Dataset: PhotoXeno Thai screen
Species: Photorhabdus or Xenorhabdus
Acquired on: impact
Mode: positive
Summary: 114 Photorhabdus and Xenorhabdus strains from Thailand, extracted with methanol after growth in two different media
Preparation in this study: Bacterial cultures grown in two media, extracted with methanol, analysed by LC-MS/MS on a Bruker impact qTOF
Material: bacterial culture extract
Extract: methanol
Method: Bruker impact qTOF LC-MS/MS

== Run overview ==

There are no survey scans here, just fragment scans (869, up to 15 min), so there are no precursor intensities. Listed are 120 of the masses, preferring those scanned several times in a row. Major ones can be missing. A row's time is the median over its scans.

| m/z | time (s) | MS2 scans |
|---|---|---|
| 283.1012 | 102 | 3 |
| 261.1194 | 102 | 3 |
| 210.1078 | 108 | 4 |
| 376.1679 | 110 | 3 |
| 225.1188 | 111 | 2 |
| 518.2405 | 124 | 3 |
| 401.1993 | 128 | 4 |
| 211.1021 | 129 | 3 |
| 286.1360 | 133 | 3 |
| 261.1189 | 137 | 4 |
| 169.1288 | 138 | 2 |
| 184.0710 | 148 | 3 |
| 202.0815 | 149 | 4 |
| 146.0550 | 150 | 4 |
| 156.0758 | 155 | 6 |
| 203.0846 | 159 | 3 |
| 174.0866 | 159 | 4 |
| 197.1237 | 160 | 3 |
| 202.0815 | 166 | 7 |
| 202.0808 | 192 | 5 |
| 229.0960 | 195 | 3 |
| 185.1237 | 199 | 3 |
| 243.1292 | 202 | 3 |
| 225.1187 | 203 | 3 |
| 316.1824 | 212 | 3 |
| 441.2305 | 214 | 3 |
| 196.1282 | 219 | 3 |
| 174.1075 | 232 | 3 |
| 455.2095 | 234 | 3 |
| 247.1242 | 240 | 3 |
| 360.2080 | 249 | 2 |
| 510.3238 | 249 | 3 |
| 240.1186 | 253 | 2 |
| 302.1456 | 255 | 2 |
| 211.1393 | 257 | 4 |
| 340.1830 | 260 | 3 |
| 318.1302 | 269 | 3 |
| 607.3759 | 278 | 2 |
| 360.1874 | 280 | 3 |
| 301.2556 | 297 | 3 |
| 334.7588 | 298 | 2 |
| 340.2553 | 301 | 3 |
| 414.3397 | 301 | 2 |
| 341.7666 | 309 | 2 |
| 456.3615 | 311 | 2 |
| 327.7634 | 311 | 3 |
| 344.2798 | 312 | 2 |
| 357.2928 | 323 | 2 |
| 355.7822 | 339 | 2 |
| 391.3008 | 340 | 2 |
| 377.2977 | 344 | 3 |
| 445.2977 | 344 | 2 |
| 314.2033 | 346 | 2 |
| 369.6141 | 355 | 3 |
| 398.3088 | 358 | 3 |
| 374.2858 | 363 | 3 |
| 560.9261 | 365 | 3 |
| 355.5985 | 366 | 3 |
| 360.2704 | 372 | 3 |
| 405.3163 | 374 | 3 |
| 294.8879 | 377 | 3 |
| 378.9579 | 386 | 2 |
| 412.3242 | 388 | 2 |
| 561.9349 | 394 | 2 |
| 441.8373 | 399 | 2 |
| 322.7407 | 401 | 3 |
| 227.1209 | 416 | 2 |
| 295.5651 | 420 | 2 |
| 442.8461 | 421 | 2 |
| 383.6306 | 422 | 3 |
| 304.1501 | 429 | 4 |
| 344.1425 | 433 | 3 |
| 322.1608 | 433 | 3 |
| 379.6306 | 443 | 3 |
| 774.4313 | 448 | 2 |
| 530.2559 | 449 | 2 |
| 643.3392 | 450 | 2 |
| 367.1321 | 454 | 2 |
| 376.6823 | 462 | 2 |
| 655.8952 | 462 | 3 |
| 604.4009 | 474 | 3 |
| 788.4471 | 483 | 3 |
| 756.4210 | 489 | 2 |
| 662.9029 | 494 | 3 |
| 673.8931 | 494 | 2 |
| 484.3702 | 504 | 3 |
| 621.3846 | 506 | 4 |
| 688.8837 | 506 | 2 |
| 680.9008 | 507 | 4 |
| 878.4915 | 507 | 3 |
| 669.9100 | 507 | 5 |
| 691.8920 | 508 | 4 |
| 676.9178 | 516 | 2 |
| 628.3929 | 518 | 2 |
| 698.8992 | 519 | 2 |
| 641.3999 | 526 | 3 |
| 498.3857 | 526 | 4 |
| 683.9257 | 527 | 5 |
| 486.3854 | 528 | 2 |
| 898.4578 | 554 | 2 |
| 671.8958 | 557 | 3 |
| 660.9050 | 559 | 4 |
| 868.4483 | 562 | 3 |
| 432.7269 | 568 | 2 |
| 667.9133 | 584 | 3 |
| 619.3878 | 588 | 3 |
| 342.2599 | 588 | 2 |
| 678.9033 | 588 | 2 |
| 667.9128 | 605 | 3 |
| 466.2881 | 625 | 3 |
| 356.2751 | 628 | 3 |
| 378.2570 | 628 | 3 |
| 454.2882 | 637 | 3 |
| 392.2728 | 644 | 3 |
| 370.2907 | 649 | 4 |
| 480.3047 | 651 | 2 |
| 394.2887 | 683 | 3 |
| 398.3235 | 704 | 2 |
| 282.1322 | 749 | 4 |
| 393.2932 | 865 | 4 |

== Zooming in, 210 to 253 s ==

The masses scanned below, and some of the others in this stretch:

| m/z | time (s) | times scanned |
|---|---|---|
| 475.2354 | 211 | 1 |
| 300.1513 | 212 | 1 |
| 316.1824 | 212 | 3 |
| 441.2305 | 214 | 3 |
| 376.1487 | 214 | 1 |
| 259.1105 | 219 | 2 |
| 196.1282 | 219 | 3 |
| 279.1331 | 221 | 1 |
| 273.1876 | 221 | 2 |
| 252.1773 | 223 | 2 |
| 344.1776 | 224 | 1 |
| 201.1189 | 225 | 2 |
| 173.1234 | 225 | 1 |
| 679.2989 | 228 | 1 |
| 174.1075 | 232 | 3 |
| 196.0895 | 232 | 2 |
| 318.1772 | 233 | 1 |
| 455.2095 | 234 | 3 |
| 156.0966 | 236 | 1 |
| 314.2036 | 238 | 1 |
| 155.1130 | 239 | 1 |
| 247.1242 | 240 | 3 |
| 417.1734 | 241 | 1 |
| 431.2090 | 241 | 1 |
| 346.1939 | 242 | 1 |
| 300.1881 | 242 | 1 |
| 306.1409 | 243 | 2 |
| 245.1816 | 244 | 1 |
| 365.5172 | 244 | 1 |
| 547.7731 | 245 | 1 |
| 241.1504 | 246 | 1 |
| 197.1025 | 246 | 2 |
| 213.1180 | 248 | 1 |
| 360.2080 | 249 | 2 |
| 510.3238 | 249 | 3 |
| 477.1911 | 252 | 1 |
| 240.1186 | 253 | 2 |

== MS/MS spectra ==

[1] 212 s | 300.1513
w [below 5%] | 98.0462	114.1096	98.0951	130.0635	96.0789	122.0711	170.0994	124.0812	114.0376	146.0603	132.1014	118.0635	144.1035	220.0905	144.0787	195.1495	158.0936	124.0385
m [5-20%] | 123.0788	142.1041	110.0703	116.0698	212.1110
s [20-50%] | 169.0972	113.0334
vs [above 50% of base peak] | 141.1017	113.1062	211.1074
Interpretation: By mass alone: 116.0698 C5H10NO2+, 113.1062 C6H13N2+. Formula: undetermined. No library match.

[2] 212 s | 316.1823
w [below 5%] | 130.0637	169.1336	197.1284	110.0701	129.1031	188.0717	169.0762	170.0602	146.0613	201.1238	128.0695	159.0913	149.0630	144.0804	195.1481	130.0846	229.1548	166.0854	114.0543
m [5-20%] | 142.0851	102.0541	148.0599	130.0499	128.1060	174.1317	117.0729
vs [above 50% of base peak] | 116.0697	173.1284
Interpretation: Likely formula C14H25N3O5 ([M+H]+, ion C14H26N3O5+). Confidence 0.99. Class: Carboxylic acids and derivatives.
Fragment ions:
102.0541: C4H8NO2+
116.0697: C5H10NO2+
128.1060: C7H14NO+
130.0499: C5H8NO3+
130.0637: C9H8N+
142.0851: C7H12NO2+
148.0599: C5H10NO4+
173.1284: C8H17N2O2+
Ranked candidates for C14H25N3O5 [M+H]+:
Thr-Val-Pro, CC(C)C(NC(=O)C(N)C(C)O)C(=O)N1CCCC1C(=O)O (13%)
Ser-Ile-Pro, CCC(C)C(NC(=O)C(N)CO)C(=O)N1CCCC1C(=O)O (8%)
Ser-Leu-Pro, CC(C)CC(NC(=O)C(N)CO)C(=O)N1CCCC1C(=O)O (4%)
none of these (75%)

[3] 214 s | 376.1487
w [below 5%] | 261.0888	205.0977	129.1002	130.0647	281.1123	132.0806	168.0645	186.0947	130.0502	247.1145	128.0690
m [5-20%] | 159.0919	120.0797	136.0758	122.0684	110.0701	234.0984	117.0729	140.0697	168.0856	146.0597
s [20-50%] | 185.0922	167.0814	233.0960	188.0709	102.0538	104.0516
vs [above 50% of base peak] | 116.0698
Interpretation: Likely formula C15H25N3O6S ([M+H]+, ion C15H26N3O6S+). Confidence 0.81. Class: Carboxylic acids and derivatives.
Fragment ions:
102.0538: C4H8NO2+
104.0516: C4H10NS+
110.0701: C5H8N3+
116.0698: C5H10NO2+
120.0797: C8H10N+
130.0647: C9H8N+
136.0758: C8H10NO+
140.0697: C7H10NO2+
146.0597: C9H8NO+
159.0919: C10H11N2+
167.0814: C8H11N2O2+
185.0922: C8H13N2O3+
261.0888: C10H17N2O4S+
Ranked candidates for C15H25N3O6S [M+H]+:
Glu-Met-Pro, CSCCC(NC(=O)C(N)CCC(=O)O)C(=O)N1CCCC1C(=O)O (43%)
none of these (57%)

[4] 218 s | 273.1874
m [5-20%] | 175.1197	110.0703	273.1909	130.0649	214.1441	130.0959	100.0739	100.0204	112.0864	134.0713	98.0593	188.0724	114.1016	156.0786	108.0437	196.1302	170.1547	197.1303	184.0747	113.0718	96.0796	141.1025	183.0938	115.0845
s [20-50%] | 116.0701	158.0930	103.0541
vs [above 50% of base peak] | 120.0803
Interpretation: By mass alone: 115.0845 C5H11N2O+, 103.0541 C8H7+. Formula candidates: C12H25N4O3+, score 0.35. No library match.

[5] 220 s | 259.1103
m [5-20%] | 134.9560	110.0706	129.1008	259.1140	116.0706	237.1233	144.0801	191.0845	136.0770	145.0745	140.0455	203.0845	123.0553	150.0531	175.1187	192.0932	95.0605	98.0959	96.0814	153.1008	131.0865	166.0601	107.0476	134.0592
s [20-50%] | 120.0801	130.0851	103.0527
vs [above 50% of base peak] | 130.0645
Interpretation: By mass alone: 116.0706 C5H10NO2+, 98.0959 C6H12N+, 96.0814 C6H10N+, 95.0605 C5H7N2+. Formula candidates: C11H19N2O3S+, score 0.37. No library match.

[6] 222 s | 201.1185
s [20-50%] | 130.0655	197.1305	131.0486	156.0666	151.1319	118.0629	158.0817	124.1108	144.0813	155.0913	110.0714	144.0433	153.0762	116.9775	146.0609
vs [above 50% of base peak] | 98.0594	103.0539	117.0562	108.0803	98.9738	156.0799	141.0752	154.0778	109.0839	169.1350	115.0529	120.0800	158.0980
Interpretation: Formula: undetermined. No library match.

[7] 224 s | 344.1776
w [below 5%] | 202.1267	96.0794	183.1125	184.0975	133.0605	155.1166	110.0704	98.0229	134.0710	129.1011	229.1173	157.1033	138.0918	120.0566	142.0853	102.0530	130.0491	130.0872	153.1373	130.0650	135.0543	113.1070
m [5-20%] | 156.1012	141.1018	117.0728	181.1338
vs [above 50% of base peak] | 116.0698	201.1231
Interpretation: Likely formula C15H25N3O6 ([M+H]+, ion C15H26N3O6+). Confidence 0.85. Class: Carboxylic acids and derivatives.
Fragment ions:
96.0794: C6H10N+
116.0698: C5H10NO2+
141.1018: C7H13N2O+
156.1012: C8H14NO2+
181.1338: C10H17N2O+
201.1231: C9H17N2O3+
Ranked candidates for C15H25N3O6 [M+H]+:
Asp-Ile-Pro, CCC(C)C(NC(=O)C(N)CC(=O)O)C(=O)N1CCCC1C(=O)O (28%)
Asp-Leu-Pro, CC(C)CC(NC(=O)C(N)CC(=O)O)C(=O)N1CCCC1C(=O)O (5%)
none of these (67%)

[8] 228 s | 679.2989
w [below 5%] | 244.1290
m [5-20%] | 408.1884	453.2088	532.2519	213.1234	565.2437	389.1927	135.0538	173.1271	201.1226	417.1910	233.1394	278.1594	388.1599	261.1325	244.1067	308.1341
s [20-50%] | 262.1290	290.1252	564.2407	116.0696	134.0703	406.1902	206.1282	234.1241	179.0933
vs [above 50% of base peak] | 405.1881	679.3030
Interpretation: Tentative composition C29H43N8O11+. Confidence 0.51.
Fragment ions:
116.0696: C5H10NO2+
134.0703: C7H8N3+
135.0538: C7H7N2O+
173.1271: C8H17N2O2+
201.1226: C9H17N2O3+
206.1282: C11H16N3O+
213.1234: C10H17N2O3+
244.1067: C13H14N3O2+
679.3030: C29H43N8O11+ (precursor)

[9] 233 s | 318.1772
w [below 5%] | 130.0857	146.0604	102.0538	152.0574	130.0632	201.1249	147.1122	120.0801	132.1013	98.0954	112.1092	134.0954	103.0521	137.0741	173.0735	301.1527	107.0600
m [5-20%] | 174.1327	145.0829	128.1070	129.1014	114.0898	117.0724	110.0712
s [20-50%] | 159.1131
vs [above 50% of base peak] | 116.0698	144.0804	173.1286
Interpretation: By mass alone: 116.0698 C5H10NO2+. Formula candidates: C17H24N3O3+, score 0.33. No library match.

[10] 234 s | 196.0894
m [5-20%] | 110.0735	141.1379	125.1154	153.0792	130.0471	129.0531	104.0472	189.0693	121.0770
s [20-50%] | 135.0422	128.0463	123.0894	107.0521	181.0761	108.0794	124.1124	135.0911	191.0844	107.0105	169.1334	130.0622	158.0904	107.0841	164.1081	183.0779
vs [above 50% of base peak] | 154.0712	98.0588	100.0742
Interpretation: Formula: undetermined. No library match.

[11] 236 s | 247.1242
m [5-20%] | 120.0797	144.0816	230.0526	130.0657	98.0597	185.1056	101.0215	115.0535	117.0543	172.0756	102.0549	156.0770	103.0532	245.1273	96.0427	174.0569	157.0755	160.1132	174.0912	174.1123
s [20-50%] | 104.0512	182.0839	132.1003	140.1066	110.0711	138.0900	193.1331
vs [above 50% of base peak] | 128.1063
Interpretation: By mass alone: 102.0549 C4H8NO2+. Formula: undetermined. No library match.

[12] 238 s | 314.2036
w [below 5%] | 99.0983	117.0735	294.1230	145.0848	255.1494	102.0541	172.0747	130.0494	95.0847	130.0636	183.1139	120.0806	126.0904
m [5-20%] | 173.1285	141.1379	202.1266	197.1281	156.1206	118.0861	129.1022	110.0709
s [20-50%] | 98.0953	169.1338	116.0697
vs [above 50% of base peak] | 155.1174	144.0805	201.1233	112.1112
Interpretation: Composition C15H28N3O4+; not identified further. Confidence 0.96. Class: Carboxylic acids and derivatives. A better scan would help confirm this.
Fragment ions:
98.0953: C6H12N+
102.0541: C4H8NO2+
110.0709: C5H8N3+
112.1112: C7H14N+
116.0697: C5H10NO2+
118.0861: C5H12NO2+
141.1379: C8H17N2+
144.0805: C10H10N+
155.1174: C8H15N2O+
169.1338: C9H17N2O+
173.1285: C8H17N2O2+
197.1281: C10H17N2O2+
201.1233: C9H17N2O3+

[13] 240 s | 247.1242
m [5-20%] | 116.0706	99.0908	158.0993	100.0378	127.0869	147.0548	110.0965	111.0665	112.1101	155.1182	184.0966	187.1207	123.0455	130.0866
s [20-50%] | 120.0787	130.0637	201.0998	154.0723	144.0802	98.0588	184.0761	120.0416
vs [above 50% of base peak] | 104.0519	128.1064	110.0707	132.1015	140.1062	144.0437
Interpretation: By mass alone: 116.0706 C5H10NO2+, 112.1101 C7H14N+, 110.0965 C7H12N+, 99.0908 C5H11N2+. Formula: undetermined. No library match.

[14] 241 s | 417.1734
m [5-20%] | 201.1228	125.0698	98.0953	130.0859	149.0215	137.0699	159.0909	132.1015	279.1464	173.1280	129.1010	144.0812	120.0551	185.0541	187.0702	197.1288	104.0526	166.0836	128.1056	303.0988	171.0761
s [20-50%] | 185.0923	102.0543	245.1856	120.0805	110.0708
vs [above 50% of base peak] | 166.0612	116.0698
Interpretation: Tentative composition C20H25N4O6+. Confidence 0.56.
Fragment ions:
98.0953: C6H12N+
102.0543: C4H8NO2+
110.0708: C5H8N3+
116.0698: C5H10NO2+
120.0551: C6H6N3+
120.0805: C8H10N+
125.0698: C6H9N2O+
128.1056: C7H14NO+
130.0859: C6H12NO2+
132.1015: C6H14NO2+
137.0699: C7H9N2O+
144.0812: C10H10N+
149.0215: C8H5O3+
159.0909: C10H11N2+
166.0612: C7H8N3O2+
171.0761: C7H11N2O3+
173.1280: C8H17N2O2+
185.0541: C7H9N2O4+
185.0923: C8H13N2O3+
187.0702: C7H11N2O4+
197.1288: C10H17N2O2+
201.1228: C9H17N2O3+
245.1856: C17H25O+

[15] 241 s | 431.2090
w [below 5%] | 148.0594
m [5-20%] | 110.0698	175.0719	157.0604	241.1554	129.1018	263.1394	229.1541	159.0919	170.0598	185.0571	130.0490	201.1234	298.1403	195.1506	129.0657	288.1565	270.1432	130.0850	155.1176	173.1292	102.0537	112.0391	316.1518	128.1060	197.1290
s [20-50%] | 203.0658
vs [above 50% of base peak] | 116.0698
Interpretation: By mass alone: 116.0698 C5H10NO2+, 102.0537 C4H8NO2+. Formula: undetermined. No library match.

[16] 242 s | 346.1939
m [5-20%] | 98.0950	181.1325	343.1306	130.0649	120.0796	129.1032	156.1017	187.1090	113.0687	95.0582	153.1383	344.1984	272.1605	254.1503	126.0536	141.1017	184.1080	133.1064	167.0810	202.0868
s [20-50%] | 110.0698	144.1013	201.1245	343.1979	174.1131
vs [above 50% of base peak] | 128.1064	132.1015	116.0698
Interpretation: Likely formula C15H27N3O6 ([M+H]+, ion C15H28N3O6+). A better scan would help confirm this. Confidence 0.75.
Fragment ions:
95.0582: C5H7N2+
98.0950: C6H12N+
110.0698: C5H8N3+
113.0687: C5H9N2O+
116.0698: C5H10NO2+
120.0796: C8H10N+
126.0536: C6H8NO2+
128.1064: C7H14NO+
130.0649: C9H8N+
132.1015: C6H14NO2+
141.1017: C7H13N2O+
144.1013: C7H14NO2+
153.1383: C9H17N2+
156.1017: C8H14NO2+
167.0810: C8H11N2O2+
174.1131: C8H16NO3+
181.1325: C10H17N2O+
184.1080: C8H14N3O2+
202.0868: C12H12NO2+
254.1503: C12H20N3O3+
272.1605: C12H22N3O4+

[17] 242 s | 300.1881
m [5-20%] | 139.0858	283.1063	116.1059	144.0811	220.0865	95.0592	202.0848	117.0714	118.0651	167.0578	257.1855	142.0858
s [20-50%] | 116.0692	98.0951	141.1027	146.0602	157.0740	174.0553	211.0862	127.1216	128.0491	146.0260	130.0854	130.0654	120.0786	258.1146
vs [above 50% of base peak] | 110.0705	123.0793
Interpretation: By mass alone: 127.1216 C7H15N2+, 116.0692 C5H10NO2+, 98.0951 C6H12N+. Formula: undetermined. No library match.

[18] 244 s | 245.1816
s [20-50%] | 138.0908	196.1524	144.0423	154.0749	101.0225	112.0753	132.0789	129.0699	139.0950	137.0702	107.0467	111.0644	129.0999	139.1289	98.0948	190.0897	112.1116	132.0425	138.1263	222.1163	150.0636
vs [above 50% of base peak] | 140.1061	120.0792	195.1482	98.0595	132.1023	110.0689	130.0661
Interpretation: By mass alone: 112.1116 C7H14N+, 98.0948 C6H12N+. Formula candidates: C12H25N2O3+, score 0.10. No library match.

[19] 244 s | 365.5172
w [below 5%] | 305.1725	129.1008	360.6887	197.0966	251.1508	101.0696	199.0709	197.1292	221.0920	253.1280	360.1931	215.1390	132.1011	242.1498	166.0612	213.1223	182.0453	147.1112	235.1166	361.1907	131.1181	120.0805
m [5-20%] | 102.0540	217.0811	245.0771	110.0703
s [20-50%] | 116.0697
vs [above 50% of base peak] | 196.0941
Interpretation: By mass alone: 116.0697 C5H10NO2+, 102.0540 C4H8NO2+. Formula: undetermined. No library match.

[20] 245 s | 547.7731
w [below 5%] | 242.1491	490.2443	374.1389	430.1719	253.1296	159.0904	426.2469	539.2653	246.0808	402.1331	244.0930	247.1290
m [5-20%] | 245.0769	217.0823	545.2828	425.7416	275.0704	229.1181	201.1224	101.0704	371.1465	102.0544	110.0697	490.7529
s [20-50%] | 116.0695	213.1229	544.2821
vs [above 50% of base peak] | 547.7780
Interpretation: By mass alone: 116.0695 C5H10NO2+, 102.0544 C4H8NO2+, 101.0704 C4H9N2O+. Formula: undetermined. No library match.

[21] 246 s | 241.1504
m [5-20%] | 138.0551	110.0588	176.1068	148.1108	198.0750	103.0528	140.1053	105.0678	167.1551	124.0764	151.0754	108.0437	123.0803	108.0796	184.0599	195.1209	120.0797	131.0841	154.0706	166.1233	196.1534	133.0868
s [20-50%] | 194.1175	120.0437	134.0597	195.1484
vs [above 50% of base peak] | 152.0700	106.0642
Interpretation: By mass alone: 167.1551 C10H19N2+. Formula candidates: C12H21N2O3+, score 0.50. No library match.

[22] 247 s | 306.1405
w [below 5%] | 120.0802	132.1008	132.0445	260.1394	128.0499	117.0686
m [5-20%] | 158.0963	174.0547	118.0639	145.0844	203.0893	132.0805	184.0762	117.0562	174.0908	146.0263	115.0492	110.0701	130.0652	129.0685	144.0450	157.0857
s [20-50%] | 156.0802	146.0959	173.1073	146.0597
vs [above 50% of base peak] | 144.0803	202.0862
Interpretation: Tentative composition C15H20N3O4+. Confidence 0.56.
Fragment ions:
110.0701: C5H8N3+
115.0492: C4H7N2O2+
118.0639: C8H8N+
120.0802: C8H10N+
129.0685: C10H9+
130.0652: C9H8N+
132.0445: C8H6NO+
132.0805: C9H10N+
132.1008: C6H14NO2+
144.0450: C9H6NO+
144.0803: C10H10N+
146.0597: C9H8NO+
146.0959: C10H12N+
156.0802: C11H10N+
158.0963: C11H12N+
173.1073: C11H13N2+
174.0547: C10H8NO2+
174.0908: C11H12NO+
184.0762: C12H10NO+
202.0862: C12H12NO2+
Ranked candidates for C15H19N3O4 [M+H]+:
CC(c1c[nH]c2ccccc12)C(NC(=O)C(N)CO)C(=O)O (in silico) (12%)
none of these (88%)

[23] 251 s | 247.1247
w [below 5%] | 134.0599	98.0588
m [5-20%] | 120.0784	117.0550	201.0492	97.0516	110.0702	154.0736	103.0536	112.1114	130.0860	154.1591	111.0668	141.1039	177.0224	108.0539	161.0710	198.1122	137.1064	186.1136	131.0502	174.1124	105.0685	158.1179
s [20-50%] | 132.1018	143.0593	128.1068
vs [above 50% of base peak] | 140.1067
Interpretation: Formula: undetermined. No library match.

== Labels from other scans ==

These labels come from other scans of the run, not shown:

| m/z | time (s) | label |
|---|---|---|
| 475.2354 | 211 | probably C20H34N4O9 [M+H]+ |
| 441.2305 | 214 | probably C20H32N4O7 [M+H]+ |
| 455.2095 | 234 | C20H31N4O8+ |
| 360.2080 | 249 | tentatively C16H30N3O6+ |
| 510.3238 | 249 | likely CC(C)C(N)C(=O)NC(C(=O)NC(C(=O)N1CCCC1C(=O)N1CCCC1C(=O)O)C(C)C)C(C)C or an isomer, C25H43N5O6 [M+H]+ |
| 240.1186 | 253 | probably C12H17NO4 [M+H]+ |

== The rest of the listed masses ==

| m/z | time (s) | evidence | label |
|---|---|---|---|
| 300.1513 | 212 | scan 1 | unassigned |
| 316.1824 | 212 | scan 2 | probably C14H25N3O5 [M+H]+ |
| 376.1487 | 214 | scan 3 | probably C15H25N3O6S [M+H]+ |
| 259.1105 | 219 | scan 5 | unassigned |
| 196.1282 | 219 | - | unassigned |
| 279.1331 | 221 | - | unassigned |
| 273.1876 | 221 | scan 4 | unassigned |
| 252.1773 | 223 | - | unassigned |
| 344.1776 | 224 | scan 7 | probably C15H25N3O6 [M+H]+ |
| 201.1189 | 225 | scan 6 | unassigned |
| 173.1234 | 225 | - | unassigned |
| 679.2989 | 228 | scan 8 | tentatively C29H43N8O11+ |
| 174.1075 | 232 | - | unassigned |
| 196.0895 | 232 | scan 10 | unassigned |
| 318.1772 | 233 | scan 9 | unassigned |
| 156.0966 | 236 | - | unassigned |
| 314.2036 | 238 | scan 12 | probably C15H28N3O4+ |
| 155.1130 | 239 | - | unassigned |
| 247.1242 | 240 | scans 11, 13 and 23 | unassigned |
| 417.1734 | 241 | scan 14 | tentatively C20H25N4O6+ |
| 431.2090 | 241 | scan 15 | unassigned |
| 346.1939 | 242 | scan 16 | probably C15H27N3O6 [M+H]+ |
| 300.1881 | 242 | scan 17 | unassigned |
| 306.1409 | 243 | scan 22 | tentatively C15H20N3O4+ |
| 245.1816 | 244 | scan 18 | unassigned |
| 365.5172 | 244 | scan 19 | unassigned |
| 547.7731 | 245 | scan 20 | unassigned |
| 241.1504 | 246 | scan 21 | unassigned |
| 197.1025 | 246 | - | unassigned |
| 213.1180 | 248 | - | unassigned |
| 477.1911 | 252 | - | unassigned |